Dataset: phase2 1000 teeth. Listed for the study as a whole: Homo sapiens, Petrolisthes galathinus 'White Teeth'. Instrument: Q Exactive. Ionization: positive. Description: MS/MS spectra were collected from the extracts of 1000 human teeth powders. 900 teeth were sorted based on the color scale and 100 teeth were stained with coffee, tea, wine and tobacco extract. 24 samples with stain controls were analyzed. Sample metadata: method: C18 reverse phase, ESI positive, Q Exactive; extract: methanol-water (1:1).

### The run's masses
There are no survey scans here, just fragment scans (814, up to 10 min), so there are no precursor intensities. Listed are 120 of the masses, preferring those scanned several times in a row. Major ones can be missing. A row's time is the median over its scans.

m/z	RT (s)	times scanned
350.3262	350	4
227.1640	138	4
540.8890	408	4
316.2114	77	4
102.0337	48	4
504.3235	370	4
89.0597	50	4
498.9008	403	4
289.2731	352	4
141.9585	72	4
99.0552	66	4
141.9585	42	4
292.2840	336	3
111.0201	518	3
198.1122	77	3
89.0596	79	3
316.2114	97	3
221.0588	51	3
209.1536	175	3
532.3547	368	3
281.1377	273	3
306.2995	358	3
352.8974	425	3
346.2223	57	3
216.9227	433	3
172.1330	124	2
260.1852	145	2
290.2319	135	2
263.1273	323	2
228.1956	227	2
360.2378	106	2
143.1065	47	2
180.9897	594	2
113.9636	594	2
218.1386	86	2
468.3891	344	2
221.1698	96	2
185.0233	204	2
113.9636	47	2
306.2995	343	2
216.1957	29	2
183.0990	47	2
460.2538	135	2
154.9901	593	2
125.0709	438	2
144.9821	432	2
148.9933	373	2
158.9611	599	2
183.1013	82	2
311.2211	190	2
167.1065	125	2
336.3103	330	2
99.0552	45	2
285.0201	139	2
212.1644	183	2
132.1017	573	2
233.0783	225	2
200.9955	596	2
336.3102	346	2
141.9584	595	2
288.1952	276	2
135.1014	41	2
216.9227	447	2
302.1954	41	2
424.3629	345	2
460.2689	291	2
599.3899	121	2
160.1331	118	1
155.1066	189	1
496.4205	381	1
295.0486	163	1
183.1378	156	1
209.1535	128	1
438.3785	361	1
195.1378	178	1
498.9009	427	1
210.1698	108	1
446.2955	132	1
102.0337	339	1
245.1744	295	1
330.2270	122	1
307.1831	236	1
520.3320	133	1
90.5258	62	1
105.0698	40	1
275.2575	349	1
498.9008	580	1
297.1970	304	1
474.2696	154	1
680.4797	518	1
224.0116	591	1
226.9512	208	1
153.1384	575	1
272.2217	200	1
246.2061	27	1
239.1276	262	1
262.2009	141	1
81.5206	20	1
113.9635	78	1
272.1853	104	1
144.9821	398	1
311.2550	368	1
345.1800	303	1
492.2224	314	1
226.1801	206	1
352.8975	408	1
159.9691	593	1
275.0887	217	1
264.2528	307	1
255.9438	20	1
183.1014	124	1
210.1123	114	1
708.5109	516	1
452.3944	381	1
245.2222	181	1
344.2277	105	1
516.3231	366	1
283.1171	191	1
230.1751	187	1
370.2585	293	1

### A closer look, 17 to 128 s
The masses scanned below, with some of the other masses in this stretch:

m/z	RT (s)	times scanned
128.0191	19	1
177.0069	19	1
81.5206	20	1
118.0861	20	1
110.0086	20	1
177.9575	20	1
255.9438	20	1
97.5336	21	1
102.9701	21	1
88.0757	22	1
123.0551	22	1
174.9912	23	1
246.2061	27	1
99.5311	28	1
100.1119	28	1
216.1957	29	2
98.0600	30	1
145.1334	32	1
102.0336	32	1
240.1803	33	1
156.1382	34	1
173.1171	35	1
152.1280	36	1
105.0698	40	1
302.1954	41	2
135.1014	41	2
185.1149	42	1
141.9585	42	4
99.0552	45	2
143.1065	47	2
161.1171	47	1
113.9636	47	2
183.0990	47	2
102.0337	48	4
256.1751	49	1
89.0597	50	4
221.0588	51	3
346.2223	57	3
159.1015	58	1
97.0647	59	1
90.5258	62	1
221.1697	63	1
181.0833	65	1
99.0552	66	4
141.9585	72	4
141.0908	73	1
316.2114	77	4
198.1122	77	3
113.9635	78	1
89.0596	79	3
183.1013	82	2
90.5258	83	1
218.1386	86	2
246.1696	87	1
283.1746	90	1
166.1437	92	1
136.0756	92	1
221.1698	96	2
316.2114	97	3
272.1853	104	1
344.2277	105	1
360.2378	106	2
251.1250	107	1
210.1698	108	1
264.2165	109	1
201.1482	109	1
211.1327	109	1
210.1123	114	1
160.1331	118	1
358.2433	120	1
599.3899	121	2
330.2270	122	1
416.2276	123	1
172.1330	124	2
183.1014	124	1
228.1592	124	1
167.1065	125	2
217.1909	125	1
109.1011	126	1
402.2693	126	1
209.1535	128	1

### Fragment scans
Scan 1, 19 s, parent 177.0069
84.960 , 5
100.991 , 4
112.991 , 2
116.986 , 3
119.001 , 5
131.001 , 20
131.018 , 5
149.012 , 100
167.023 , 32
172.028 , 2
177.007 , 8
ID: Likely metal adduct ion.

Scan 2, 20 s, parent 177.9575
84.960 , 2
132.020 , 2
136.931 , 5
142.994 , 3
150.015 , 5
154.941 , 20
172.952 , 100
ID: Likely inorganic or metal-containing ion.

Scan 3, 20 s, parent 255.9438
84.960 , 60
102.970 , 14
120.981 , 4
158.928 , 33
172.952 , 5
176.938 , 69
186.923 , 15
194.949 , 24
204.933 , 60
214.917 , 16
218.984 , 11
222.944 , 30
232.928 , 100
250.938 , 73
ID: Likely inorganic or metal-containing ion.

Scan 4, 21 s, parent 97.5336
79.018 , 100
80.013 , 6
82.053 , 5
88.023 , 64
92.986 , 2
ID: No confident formula. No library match.

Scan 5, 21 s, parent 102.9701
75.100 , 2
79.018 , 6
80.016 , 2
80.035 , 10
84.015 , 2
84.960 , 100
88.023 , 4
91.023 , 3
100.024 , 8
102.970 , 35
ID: Precursor loses H2O to 84.960. No confident formula. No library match.

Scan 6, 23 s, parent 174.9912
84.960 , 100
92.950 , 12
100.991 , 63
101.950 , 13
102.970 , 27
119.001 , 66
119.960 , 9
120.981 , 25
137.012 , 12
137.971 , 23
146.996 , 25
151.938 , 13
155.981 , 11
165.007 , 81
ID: Probably not a sample metabolite as such: calcium adduct ion, CaC4H7O5+.

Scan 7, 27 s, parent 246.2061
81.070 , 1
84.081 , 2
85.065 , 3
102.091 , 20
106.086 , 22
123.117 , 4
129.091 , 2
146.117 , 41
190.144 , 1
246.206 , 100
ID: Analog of 4-Hydroxy-1-(2-hydroxyethyl)-2,2,6,6-tetramethylpiperidine (CC1(C)CC(O)CC(C)(C)N1CCO); mass difference +44.0262, +C2H4O. 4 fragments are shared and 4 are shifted. Formula C13H27NO3, [M+H]+. Treat the relationship as a lead only.
Assigned peaks:
- 81.070 C6H9+
- 84.081 C5H10N+
- 85.065 C5H9O+
- 102.091 C5H12NO+
- 106.086 C4H12NO2+
- 123.117 C9H15+
- 129.091 C7H13O2+
- 146.117 C7H16NO2+
- 246.206 C13H28NO3+ precursor

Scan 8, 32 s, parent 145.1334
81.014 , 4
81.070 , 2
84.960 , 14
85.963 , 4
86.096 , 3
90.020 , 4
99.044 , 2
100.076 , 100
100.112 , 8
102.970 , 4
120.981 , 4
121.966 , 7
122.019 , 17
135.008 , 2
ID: Likely formula C7H16N2O ([M+H]+, ion C7H17N2O+).
Assigned peaks:
- 100.076 C5H10NO+ (C2H7N lost)
- 100.112 C6H14N+ (CH3NO lost)

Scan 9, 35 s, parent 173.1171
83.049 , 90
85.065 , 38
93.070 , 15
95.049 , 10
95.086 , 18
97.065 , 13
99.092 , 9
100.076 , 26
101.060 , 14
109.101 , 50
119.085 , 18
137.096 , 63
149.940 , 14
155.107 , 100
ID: Likely formula C9H16O3 ([M+H]+, ion C9H17O3+).
Assigned peaks:
- 83.049 C5H7O+ (C4H10O2 lost)
- 85.065 C5H9O+ (C4H8O2 lost)
- 93.070 C7H9+
- 95.049 C6H7O+
- 95.086 C7H11+ (C2H6O3 lost)
- 97.065 C6H9O+ (C3H8O2 lost)
- 101.060 C5H9O2+ (C4H8O lost)
- 109.101 C8H13+ (CH2O2 + H2O lost)
- 119.085 C9H11+ (3 H2O lost)
- 137.096 C9H13O+ (2 H2O lost)
- 155.107 C9H15O2+ (H2O lost)

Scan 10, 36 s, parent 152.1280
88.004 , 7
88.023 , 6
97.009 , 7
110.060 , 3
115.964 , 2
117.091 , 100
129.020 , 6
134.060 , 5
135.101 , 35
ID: Likely formula C6H14O3 ([M+NH4]+, ion C6H18NO3+).
Assigned peaks:
- 117.091 C6H13O2+ (H2O + NH3 lost)
- 135.101 C6H15O3+ (NH3 lost)
Possible structures for C6H14O3 [M+NH4]+ (probability):
- 0.25 Trimethylolpropane, CCC(CO)(CO)CO
- 0.13 1,1'-oxydi-2-propanol, CC(O)COCC(C)O
- 0.03 3-(3-hydroxypropoxy)propan-1-ol, OCCCOCCCO
- 0.59 something else

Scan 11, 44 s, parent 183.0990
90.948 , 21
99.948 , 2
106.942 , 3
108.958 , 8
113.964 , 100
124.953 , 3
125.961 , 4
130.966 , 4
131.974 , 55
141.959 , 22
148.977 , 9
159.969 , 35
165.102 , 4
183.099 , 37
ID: Likely inorganic or metal-containing ion. A better scan would help confirm this.

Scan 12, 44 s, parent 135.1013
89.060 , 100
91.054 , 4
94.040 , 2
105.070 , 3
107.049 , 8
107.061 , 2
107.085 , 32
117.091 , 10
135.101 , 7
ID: Appears at about the same time as scan 10, and together they fit one molecule, C6H14O3, as [M+NH4]+ there and [M+H]+ here. Tentatively 2-(2-Ethoxyethoxy)ethanol, CCOCCOCCO (C6H14O3, [M+H]+).
Assigned peaks:
- 89.060 C4H9O2+ (C2H6O lost)
- 117.091 C6H13O2+ (H2O lost)
- 135.101 C6H15O3+ precursor
Possible structures for C6H14O3 [M+H]+ (probability):
- 0.69 2-(2-Ethoxyethoxy)ethanol, CCOCCOCCO
- 0.31 something else

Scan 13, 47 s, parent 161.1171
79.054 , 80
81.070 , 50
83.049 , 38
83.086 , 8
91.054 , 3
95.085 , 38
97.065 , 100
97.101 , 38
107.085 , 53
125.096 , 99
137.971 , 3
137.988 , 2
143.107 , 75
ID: Likely formula C8H16O3 ([M+H]+, ion C8H17O3+).
Assigned peaks:
- 79.054 C6H7+
- 81.070 C6H9+
- 83.049 C5H7O+
- 83.086 C6H11+ (C2H6O3 lost)
- 95.085 C7H11+
- 97.065 C6H9O+
- 97.101 C7H13+ (CH2O2 + H2O lost)
- 107.085 C8H11+ (3 H2O lost)
- 125.096 C8H13O+ (2 H2O lost)
- 143.107 C8H15O2+ (H2O lost)

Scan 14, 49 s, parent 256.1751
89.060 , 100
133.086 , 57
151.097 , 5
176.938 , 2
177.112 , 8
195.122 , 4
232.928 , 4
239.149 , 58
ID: Best structure, with high confidence: pentaethylene glycol, OCCOCCOCCOCCOCCO (C10H22O6, [M+NH4]+). Class: Organooxygen compounds.
Assigned peaks:
- 89.060 C4H9O2+ (piece *CCOCCO)
- 133.086 C6H13O3+ (piece *CCOCCOCCO)
- 151.097 C6H15O4+ (piece *OCCOCCOCCO)
- 177.112 C8H17O4+ (piece *CCOCCOCCOCCO)
- 239.149 C10H23O6+ (NH3 lost)
Possible structures for C10H22O6 [M+NH4]+ (probability):
- 0.91 pentaethylene glycol, OCCOCCOCCOCCOCCO
- 0.09 something else

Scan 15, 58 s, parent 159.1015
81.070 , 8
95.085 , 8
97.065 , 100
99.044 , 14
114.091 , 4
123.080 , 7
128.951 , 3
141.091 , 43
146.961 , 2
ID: Likely formula C8H14O3 ([M+H]+, ion C8H15O3+).
Assigned peaks:
- 81.070 C6H9+ (C2H6O3 lost)
- 95.085 C7H11+ (CH2O2 + H2O lost)
- 97.065 C6H9O+ (C2H6O2 lost)
- 99.044 C5H7O2+ (C3H8O lost)
- 123.080 C8H11O+ (2 H2O lost)
- 141.091 C8H13O2+ (H2O lost)

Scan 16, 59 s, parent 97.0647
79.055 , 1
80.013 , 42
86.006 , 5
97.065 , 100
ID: Best ion formula, uncertain: C6H9O+.

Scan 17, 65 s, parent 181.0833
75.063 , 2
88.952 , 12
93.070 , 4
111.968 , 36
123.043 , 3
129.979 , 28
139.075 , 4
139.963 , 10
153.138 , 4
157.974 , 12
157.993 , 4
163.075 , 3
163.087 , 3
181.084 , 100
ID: Ion formula C8H14NaO3+; adduct and structure open. Another ion of the same compound would help confirm this.

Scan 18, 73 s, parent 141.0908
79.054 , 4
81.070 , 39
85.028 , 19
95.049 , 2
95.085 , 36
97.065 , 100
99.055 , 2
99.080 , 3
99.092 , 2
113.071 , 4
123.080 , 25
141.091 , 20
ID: Ion formula C8H13O2+; adduct and structure open.
Assigned peaks:
- 79.054 C6H7+ (C2H6O2 lost)
- 81.070 C6H9+ (C2H4O2 lost)
- 85.028 C4H5O2+ (C4H8 lost)
- 95.085 C7H11+ (CH2O2 lost)
- 97.065 C6H9O+ (C2H4O lost)
- 123.080 C8H11O+ (H2O lost)
- 141.091 C8H13O2+ precursor

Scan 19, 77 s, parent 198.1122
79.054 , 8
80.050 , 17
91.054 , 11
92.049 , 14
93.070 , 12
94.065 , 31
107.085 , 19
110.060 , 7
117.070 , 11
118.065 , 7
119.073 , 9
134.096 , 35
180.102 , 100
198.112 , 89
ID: Likely formula C10H15NO3 ([M+H]+, ion C10H16NO3+).
Assigned peaks:
- 79.054 C6H7+
- 80.050 C5H6N+
- 91.054 C7H7+
- 92.049 C6H6N+
- 93.070 C7H9+
- 94.065 C6H8N+
- 107.085 C8H11+ (C2H5NO3 lost)
- 110.060 C6H8NO+ (C4H8O2 lost)
- 117.070 C9H9+
- 118.065 C8H8N+
- 134.096 C9H12N+ (CH2O2 + H2O lost)
- 180.102 C10H14NO2+ (H2O lost)
- 198.112 C10H16NO3+ precursor

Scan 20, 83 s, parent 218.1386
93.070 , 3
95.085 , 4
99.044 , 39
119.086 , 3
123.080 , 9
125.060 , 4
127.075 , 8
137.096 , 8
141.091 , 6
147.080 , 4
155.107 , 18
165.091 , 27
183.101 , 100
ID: Likely formula C10H16O4 ([M+NH4]+, ion C10H20NO4+).
Assigned peaks:
- 99.044 C5H7O2+
- 123.080 C8H11O+
- 127.075 C7H11O2+ (C3H9NO2 lost)
- 137.096 C9H13O+
- 141.091 C8H13O2+ (C2H7NO2 lost)
- 147.080 C10H11O+
- 155.107 C9H15O2+ (CH5NO2 lost)
- 165.091 C10H13O2+ (2 H2O + NH3 lost)
- 183.101 C10H15O3+ (H2O + NH3 lost)
Possible structures for C10H16O4 [M+NH4]+ (probability):
- 0.22 6,9-dioxo-decanoic acid, CC(=O)CCC(=O)CCCCC(=O)O
- 0.78 something else

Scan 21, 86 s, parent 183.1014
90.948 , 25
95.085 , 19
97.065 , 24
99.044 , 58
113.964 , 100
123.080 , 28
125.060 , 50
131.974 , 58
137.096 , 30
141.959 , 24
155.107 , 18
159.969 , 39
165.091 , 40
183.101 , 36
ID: Comes out with scan 20, and the two masses fit one molecule, C10H16O4, as [M+NH4]+ there and [M+H-H2O]+ here. The ion is then C10H15O3+.
Assigned peaks:
- 95.085 C7H11+ (C3H4O3 lost)
- 97.065 C6H9O+ (C4H6O2 lost)
- 99.044 C5H7O2+ (C5H8O lost)
- 123.080 C8H11O+ (C2H4O2 lost)
- 125.060 C7H9O2+ (C3H6O lost)
- 137.096 C9H13O+ (CH2O2 lost)
- 155.107 C9H15O2+ (CO lost)
- 165.091 C10H13O2+ (H2O lost)
- 183.101 C10H15O3+ precursor

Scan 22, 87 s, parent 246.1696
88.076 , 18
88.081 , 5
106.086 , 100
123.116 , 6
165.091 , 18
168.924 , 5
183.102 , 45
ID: Ion formula C12H24NO4+; adduct and structure open.
Assigned peaks:
- 88.076 C4H10NO+
- 106.086 C4H12NO2+
- 123.116 C9H15+
- 165.091 C10H13O2+
- 183.102 C10H15O3+

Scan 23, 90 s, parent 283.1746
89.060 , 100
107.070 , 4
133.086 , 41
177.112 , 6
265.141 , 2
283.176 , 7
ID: Likely Hexaethylene glycol, OCCOCCOCCOCCOCCOCCO (C12H26O7, [M+H]+). Class: Organooxygen compounds.
Assigned peaks:
- 89.060 C4H9O2+ (piece *CCOCCO)
- 133.086 C6H13O3+ (piece *CCOCCOCCO)
- 177.112 C8H17O4+ (piece *CCOCCOCCOCCO)
- 283.176 C12H27O7+ precursor
Possible structures for C12H26O7 [M+H]+ (probability):
- 0.83 Hexaethylene glycol, OCCOCCOCCOCCOCCOCCO
- 0.17 something else

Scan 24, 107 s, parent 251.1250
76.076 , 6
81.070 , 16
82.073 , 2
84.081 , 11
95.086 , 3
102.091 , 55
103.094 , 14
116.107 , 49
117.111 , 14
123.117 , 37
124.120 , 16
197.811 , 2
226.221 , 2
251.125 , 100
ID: Small ions: 123.117 C9H15+, 84.081 C5H10N+, 81.070 C6H9+, 76.076 C3H10NO+. No confident formula. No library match.

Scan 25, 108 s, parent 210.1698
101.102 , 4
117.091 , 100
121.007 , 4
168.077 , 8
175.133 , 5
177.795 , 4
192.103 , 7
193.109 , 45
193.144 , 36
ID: Likely formula C9H20O4 ([M+NH4]+, ion C9H24NO4+). Class: Organooxygen compounds.
Assigned peaks:
- 117.091 C6H13O2+
- 175.133 C9H19O3+ (H2O + NH3 lost)
- 193.144 C9H21O4+ (NH3 lost)
Possible structures for C9H20O4 [M+NH4]+ (probability):
- 0.18 3-[3-(3-hydroxypropoxy)propoxy]propan-1-ol, OCCCOCCCOCCCO
- 0.82 something else

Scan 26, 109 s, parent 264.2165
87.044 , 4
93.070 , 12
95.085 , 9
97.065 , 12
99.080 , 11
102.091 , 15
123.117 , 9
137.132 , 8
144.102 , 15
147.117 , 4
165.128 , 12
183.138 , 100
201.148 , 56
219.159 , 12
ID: Best ion formula, uncertain: C13H30NO4+.
Assigned peaks:
- 93.070 C7H9+
- 95.085 C7H11+
- 97.065 C6H9O+
- 99.080 C6H11O+
- 123.117 C9H15+
- 137.132 C10H17+
- 165.128 C11H17O+
- 183.138 C11H19O2+
- 201.148 C11H21O3+
- 219.159 C11H23O4+ (C2H7N lost)

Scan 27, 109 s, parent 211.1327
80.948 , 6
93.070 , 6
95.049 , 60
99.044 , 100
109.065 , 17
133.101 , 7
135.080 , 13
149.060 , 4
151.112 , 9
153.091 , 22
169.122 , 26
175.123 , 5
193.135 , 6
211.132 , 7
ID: Ion formula C12H19O3+; adduct and structure open.
Assigned peaks:
- 93.070 C7H9+
- 95.049 C6H7O+
- 99.044 C5H7O2+
- 109.065 C7H9O+
- 133.101 C10H13+ (C2H6O3 lost)
- 135.080 C9H11O+ (C3H8O2 lost)
- 151.112 C10H15O+ (C2H4O2 lost)
- 153.091 C9H13O2+ (C3H6O lost)
- 169.122 C10H17O2+ (C2H2O lost)
- 211.132 C12H19O3+ precursor

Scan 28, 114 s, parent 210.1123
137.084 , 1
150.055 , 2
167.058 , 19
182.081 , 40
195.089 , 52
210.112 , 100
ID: Likely formula C11H15NO3 ([M+H]+, ion C11H16NO3+). Class: Benzene and substituted derivatives.
Assigned peaks:
- 167.058 C8H9NO3+•
- 182.081 C9H12NO3+ (C2H4 lost)
- 195.089 C10H13NO3+•
- 210.112 C11H16NO3+ precursor
Possible structures for C11H15NO3 [M+H]+ (probability):
- 0.19 CCOC(=O)c1ccc(N(C)C)c(O)c1 (in silico)
- 0.81 something else

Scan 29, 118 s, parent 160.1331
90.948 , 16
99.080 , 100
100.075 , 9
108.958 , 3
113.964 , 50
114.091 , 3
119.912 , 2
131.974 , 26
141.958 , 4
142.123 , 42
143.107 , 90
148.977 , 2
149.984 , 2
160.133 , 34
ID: Ion formula C8H18NO2+; adduct and structure open.
Assigned peaks:
- 99.080 C6H11O+ (C2H7NO lost)
- 100.075 C5H10NO+ (C3H8O lost)
- 142.123 C8H16NO+ (H2O lost)
- 143.107 C8H15O2+ (NH3 lost)
- 160.133 C8H18NO2+ precursor

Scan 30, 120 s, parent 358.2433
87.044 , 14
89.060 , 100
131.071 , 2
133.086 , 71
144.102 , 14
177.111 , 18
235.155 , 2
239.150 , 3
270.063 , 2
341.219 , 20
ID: Likely formula C15H32O8 ([M+NH4]+, ion C15H36NO8+). Class: Organooxygen compounds.
Assigned peaks:
- 87.044 C4H7O2+
- 89.060 C4H9O2+
- 133.086 C6H13O3+
- 177.111 C8H17O4+
- 341.219 C15H33O8+ (NH3 lost)

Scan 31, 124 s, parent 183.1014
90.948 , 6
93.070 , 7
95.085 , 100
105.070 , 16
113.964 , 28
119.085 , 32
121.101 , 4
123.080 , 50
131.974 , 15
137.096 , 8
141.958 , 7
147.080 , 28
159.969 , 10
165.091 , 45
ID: Likely formula C10H14O3 ([M+H]+, ion C10H15O3+).
Assigned peaks:
- 93.070 C7H9+ (C3H6O3 lost)
- 95.085 C7H11+ (C3H4O3 lost)
- 105.070 C8H9+ (C2H6O3 lost)
- 119.085 C9H11+ (CH2O2 + H2O lost)
- 123.080 C8H11O+ (C2H4O2 lost)
- 137.096 C9H13O+ (CH2O2 lost)
- 147.080 C10H11O+ (2 H2O lost)
- 165.091 C10H13O2+ (H2O lost)

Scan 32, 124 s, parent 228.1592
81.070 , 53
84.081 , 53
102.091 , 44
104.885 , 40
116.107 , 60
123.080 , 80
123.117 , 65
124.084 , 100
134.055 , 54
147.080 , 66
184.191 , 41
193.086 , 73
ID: Best ion formula, uncertain: C12H22NO3+.
Assigned peaks:
- 81.070 C6H9+
- 84.081 C5H10N+
- 102.091 C5H12NO+
- 116.107 C6H14NO+
- 123.080 C8H11O+
- 123.117 C9H15+
- 147.080 C10H11O+

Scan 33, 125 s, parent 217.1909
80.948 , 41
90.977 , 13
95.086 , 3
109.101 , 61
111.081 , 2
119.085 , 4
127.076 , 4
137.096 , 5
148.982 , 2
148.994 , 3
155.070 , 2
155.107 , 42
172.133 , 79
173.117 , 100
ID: Ion formula C11H25N2O2+; adduct and structure open. A better scan would help confirm this. Much of the strong signal is not assigned to this ion.

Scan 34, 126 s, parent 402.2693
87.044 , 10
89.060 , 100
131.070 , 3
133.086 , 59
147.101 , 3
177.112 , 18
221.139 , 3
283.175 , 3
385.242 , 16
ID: Likely formula C17H36O9 ([M+NH4]+, ion C17H40NO9+). Class: Organooxygen compounds.
Assigned peaks:
- 87.044 C4H7O2+
- 89.060 C4H9O2+
- 133.086 C6H13O3+
- 177.112 C8H17O4+
- 385.242 C17H37O9+ (NH3 lost)
Possible structures for C17H36O9 [M+NH4]+ (probability):
- 0.23 COCCOCCOCCOCCOCCOCCOCCOCCO
- 0.06 OCCOCCOCCOCCCOCCOCCOCCOCCO (in silico)
- 0.03 OCCOCCOCCCOCCOCCOCCOCCOCCO (in silico)
- 0.68 something else

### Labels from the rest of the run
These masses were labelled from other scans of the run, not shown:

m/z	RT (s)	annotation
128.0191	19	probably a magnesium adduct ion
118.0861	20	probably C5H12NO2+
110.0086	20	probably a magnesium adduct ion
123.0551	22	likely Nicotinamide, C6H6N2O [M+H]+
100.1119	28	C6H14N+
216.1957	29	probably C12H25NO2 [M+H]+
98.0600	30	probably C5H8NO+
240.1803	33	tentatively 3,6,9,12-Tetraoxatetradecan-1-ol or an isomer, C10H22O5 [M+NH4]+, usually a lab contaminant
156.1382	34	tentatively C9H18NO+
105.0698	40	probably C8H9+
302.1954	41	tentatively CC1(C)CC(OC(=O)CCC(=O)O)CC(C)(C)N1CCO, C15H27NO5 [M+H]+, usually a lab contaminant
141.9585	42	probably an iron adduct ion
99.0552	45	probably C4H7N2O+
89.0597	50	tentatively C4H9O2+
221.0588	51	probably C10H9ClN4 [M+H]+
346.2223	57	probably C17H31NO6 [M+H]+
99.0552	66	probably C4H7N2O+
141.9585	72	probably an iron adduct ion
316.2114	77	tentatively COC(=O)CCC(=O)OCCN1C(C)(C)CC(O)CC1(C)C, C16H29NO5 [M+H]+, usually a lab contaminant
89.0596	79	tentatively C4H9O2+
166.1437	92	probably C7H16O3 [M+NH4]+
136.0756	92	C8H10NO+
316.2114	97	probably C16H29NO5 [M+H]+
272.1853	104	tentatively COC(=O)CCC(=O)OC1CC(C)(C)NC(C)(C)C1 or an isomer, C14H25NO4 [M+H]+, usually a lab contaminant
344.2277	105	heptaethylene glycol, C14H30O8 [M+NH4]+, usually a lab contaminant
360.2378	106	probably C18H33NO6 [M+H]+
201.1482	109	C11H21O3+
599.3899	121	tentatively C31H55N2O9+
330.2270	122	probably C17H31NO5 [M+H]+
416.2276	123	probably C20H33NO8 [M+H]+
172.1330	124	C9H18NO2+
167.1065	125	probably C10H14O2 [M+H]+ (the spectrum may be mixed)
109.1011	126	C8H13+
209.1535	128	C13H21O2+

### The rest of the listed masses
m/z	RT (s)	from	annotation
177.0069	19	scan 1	probably a metal adduct ion
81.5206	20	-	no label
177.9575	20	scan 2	probably an inorganic or metal-containing ion
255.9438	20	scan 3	probably an inorganic or metal-containing ion
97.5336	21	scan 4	no label
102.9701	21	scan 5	no label
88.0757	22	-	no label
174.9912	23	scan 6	probably a calcium adduct ion
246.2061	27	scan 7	probably C13H27NO3 [M+H]+
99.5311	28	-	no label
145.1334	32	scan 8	probably C7H16N2O [M+H]+
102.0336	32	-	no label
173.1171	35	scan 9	probably C9H16O3 [M+H]+
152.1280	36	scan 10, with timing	probably [M+NH4]+ of the molecule that gives 135.1014 (tentatively 2-(2-Ethoxyethoxy)ethanol), usually a lab contaminant
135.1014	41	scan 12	tentatively 2-(2-Ethoxyethoxy)ethanol, C6H14O3 [M+H]+, usually a lab contaminant
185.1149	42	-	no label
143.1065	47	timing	probably [M+H-H2O]+ of the molecule that gives 161.1171 (C8H16O3)
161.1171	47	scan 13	probably C8H16O3 [M+H]+
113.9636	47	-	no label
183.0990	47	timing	probably [M+Na]+ of the molecule that gives 161.1171 (C8H16O3)
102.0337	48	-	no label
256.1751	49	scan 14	pentaethylene glycol, C10H22O6 [M+NH4]+, usually a lab contaminant
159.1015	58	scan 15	probably C8H14O3 [M+H]+
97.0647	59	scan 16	tentatively C6H9O+
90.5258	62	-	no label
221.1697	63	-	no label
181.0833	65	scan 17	probably C8H14NaO3+
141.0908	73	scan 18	C8H13O2+
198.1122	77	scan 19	probably C10H15NO3 [M+H]+
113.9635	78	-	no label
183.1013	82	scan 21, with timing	probably [M+H-H2O]+ of the molecule that gives 218.1386 (C10H16O4)
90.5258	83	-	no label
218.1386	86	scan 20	probably C10H16O4 [M+NH4]+
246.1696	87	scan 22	C12H24NO4+
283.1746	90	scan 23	likely Hexaethylene glycol, C12H26O7 [M+H]+, usually a lab contaminant
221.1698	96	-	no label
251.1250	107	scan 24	no label
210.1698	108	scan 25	probably C9H20O4 [M+NH4]+
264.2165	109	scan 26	tentatively C13H30NO4+
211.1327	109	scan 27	C12H19O3+
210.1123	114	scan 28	probably C11H15NO3 [M+H]+
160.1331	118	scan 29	C8H18NO2+
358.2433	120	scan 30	probably C15H32O8 [M+NH4]+
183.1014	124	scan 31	probably C10H14O3 [M+H]+
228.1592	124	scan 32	tentatively C12H22NO3+
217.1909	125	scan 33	probably C11H25N2O2+ (the spectrum may be mixed)
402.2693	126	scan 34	probably C17H36O9 [M+NH4]+

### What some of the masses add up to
- At 41 s, 2 masses probably come from one molecule, tentatively 2-(2-Ethoxyethoxy)ethanol (C6H14O3), usually a lab contaminant: 135.1014 [M+H]+ and 152.1280 [M+NH4]+.
- At 47 s, 3 masses probably come from one molecule, C8H16O3: 161.1171 [M+H]+, 183.0990 [M+Na]+ and 143.1065 [M+H-H2O]+.
- At 86 s, 2 masses probably come from one molecule, C10H16O4: 218.1386 [M+NH4]+ and 183.1013 [M+H-H2O]+.